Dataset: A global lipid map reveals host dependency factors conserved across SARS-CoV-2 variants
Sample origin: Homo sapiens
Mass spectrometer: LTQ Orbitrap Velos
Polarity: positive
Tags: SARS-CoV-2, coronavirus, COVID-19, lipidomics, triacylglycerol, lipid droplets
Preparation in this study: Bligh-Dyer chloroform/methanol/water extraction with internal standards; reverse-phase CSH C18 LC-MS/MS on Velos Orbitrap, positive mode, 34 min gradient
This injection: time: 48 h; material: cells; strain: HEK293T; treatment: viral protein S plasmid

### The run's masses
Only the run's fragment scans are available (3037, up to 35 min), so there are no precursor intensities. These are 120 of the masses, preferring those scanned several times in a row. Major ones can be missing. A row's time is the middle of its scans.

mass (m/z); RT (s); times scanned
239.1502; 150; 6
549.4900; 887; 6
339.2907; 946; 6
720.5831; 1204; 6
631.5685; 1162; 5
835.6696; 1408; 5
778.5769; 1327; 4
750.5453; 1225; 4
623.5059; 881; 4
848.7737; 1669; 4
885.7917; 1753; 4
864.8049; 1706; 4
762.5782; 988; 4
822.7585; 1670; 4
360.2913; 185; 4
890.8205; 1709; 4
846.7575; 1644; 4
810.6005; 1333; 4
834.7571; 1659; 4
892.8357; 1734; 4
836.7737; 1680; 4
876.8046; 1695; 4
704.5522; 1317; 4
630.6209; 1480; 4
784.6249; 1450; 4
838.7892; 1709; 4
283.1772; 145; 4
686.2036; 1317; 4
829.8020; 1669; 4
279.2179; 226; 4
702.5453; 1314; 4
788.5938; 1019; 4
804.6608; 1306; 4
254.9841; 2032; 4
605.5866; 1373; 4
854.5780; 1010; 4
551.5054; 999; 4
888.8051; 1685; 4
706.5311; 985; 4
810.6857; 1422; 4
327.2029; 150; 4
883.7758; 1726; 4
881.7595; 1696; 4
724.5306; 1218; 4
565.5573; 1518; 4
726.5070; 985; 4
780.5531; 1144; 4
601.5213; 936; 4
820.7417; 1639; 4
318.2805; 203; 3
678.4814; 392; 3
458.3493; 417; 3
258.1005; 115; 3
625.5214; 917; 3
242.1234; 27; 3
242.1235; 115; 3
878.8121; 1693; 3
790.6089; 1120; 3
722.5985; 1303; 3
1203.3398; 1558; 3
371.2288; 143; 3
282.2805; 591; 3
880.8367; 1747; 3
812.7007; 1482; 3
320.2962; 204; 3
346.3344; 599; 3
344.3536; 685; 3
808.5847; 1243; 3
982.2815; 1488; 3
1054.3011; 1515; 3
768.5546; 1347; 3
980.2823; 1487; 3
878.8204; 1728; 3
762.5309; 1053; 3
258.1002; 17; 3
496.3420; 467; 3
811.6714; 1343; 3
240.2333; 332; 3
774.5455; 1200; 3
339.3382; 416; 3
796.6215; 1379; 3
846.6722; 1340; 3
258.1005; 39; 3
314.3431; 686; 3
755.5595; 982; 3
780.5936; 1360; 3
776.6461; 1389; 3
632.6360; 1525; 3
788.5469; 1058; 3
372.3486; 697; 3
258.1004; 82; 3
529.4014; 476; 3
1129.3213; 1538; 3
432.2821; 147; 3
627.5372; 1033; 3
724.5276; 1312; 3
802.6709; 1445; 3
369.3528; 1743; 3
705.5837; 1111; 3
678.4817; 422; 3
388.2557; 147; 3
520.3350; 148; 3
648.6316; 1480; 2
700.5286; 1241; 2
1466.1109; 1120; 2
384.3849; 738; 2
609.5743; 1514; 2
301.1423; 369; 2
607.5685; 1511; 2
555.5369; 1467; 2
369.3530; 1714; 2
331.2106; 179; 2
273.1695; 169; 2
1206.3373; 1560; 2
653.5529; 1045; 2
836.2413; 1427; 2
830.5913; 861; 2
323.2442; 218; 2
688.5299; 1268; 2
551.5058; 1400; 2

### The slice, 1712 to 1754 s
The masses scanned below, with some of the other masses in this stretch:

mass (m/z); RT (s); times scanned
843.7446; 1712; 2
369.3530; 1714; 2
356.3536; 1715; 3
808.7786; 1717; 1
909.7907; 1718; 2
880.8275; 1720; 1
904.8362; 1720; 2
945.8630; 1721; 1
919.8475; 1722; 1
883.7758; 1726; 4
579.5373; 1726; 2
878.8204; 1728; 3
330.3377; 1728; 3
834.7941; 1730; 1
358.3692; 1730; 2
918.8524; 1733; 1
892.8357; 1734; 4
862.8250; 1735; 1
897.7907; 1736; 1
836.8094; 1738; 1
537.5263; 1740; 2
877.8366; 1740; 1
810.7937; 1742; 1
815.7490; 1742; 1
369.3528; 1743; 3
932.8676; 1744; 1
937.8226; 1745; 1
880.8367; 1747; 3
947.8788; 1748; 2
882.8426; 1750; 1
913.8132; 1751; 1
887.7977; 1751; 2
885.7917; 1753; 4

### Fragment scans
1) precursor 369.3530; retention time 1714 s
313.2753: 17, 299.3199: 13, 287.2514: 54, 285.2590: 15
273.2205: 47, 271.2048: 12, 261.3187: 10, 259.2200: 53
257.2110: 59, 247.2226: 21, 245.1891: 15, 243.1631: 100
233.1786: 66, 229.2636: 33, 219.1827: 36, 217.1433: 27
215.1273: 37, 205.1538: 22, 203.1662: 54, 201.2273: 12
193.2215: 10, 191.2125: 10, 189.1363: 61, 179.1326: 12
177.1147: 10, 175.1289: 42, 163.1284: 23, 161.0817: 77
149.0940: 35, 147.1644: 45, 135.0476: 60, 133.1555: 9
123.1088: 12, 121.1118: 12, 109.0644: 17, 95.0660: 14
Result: The ion is C27H45+. This scan alone may not settle the call. Some main peaks are unassigned, so the spectrum may be mixed.

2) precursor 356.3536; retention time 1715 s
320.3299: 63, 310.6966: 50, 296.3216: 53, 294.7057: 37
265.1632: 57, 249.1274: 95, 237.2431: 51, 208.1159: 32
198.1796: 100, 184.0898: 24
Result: Tentative composition C22H46NO2+. Some main peaks are unassigned, so the spectrum may be mixed.

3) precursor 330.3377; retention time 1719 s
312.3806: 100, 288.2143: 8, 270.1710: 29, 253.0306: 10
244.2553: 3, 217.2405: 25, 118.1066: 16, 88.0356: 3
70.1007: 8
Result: Tentative composition C20H44NO2+. Some main peaks are unassigned, so the spectrum may be mixed.

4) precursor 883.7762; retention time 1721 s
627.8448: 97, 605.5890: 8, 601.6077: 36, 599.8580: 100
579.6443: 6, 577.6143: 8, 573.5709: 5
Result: The ion is C55H104NaO6+. This scan alone may not settle the call. Some main peaks are unassigned, so the spectrum may be mixed.

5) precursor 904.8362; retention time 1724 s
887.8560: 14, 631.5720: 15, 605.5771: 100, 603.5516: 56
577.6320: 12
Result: The ion is C57H110NO6+. (p = 0.98). Class: Glycerolipids. This scan alone may not settle the call.
Peaks: 577.6320 = C40H81O+

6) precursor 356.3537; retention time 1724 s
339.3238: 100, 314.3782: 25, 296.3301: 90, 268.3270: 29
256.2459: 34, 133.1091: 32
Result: Tentative composition C22H46NO2+.

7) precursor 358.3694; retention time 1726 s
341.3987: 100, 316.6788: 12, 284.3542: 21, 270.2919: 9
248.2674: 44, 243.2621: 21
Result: Tentative composition C22H48NO2+.

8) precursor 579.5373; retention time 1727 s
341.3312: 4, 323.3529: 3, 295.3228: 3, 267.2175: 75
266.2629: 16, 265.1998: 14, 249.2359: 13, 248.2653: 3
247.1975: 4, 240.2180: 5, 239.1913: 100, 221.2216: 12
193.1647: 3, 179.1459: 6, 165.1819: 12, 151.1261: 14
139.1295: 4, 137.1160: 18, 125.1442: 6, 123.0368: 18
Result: The ion is C37H71O4+. This scan alone may not settle the call. Some main peaks are unassigned, so the spectrum may be mixed.

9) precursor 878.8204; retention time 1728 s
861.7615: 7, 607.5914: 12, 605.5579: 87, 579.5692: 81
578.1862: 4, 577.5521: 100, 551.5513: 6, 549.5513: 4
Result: Tentative composition C55H108NO6+.

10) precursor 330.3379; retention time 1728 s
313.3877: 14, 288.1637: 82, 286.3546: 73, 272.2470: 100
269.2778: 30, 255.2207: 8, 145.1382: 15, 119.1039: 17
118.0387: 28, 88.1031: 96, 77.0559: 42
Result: Tentative composition C20H44NO2+. Some main peaks are unassigned, so the spectrum may be mixed.

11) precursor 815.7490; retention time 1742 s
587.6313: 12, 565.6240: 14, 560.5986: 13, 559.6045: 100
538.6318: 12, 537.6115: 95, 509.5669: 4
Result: Tentative composition C51H100NaO5+. This ion alone may not settle the call.

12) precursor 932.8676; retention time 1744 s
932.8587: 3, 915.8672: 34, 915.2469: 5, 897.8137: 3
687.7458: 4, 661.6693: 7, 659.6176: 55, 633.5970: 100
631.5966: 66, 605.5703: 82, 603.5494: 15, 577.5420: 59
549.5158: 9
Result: Tentative composition C59H114NO6+.

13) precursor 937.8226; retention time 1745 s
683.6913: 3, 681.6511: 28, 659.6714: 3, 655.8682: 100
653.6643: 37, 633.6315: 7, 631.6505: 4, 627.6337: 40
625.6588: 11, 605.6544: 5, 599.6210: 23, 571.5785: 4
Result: The ion is C59H110NaO6+. This scan alone may not settle the call.

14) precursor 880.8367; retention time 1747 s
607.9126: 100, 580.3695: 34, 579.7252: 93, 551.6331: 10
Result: Tentative composition C55H110NO6+. Some main peaks are unassigned, so the spectrum may be mixed.

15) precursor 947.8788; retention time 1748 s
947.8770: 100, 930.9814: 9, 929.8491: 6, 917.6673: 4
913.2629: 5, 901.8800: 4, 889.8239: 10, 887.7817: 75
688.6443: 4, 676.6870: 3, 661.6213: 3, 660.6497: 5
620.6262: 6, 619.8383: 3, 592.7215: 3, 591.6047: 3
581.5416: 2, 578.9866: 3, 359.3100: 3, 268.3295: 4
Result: Tentative composition C59H115N2O6+. This ion alone may not settle the call.

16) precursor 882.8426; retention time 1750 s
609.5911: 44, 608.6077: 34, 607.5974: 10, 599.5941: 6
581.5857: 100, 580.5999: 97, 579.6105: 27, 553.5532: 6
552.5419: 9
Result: Tentative composition C55H110NO6+. What was isolated is the M+2 isotope of that ion.

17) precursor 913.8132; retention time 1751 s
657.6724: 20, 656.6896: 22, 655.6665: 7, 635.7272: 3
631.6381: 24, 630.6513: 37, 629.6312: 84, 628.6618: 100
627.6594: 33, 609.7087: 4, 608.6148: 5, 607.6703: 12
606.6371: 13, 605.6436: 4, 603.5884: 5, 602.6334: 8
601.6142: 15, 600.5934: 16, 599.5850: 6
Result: Tentative composition C57H108NaO6+. What was isolated is the M+2 isotope of that ion.

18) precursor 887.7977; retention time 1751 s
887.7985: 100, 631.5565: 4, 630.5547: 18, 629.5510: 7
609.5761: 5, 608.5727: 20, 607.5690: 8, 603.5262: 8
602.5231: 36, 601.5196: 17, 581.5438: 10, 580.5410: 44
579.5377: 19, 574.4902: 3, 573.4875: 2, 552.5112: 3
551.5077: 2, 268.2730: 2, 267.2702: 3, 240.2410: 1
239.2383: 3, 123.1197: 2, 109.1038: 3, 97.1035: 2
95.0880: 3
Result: The ion is C55H106NaO6+. What was isolated is the M+2 isotope of that ion.

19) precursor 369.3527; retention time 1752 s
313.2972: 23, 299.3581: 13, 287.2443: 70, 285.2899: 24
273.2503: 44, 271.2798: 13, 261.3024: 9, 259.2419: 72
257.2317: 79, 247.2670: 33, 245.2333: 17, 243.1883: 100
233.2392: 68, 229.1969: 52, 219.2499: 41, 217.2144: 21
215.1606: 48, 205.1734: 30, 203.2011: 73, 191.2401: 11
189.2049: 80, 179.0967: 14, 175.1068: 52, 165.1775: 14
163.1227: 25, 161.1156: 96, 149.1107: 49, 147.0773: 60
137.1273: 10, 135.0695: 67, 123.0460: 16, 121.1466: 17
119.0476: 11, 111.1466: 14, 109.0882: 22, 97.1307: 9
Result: The ion is C27H45+. This scan alone may not settle the call. Some main peaks are unassigned, so the spectrum may be mixed.

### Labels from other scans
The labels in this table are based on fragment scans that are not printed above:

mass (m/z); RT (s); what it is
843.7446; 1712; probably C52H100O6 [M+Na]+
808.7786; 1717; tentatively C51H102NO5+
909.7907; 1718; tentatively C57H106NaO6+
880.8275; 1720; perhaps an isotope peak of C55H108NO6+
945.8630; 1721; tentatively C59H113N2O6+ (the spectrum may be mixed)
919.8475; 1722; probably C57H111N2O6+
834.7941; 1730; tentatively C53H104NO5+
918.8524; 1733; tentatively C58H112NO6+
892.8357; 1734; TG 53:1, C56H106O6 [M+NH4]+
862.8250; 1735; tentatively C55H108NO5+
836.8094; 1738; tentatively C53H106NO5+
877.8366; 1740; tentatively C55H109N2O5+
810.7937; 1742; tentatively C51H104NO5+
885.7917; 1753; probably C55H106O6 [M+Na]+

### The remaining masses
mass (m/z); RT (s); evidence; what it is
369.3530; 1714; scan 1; probably C27H45+ (the spectrum may be mixed)
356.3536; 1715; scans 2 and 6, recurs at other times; tentatively C22H46NO2+ (the spectrum may be mixed) (perhaps background, or a peak's tail)
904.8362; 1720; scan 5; probably C57H110NO6+
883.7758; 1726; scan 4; probably C55H104NaO6+ (the spectrum may be mixed)
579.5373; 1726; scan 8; probably C37H71O4+ (the spectrum may be mixed)
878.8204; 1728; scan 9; tentatively C55H108NO6+
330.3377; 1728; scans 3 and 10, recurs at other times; tentatively C20H44NO2+ (the spectrum may be mixed) (perhaps background, or a peak's tail)
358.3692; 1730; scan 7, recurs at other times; tentatively C22H48NO2+ (perhaps background, or a peak's tail)
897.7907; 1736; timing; probably [M+Na]+ of the molecule that gives 892.8357 (TG 53:1)
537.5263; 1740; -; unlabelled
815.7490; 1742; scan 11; tentatively C51H100NaO5+
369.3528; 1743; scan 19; probably C27H45+ (the spectrum may be mixed)
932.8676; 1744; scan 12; tentatively C59H114NO6+
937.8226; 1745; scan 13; probably C59H110NaO6+
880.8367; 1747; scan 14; tentatively C55H110NO6+ (the spectrum may be mixed)
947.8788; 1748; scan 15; tentatively C59H115N2O6+
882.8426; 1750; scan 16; perhaps an isotope peak of C55H110NO6+
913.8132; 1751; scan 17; perhaps an isotope peak of C57H108NaO6+
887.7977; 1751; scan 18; perhaps an isotope peak of C55H106NaO6+

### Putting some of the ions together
- At 1734 s, 2 masses probably come from one molecule, TG 53:1 (C56H106O6): 892.8357 [M+NH4]+ and 897.7907 [M+Na]+.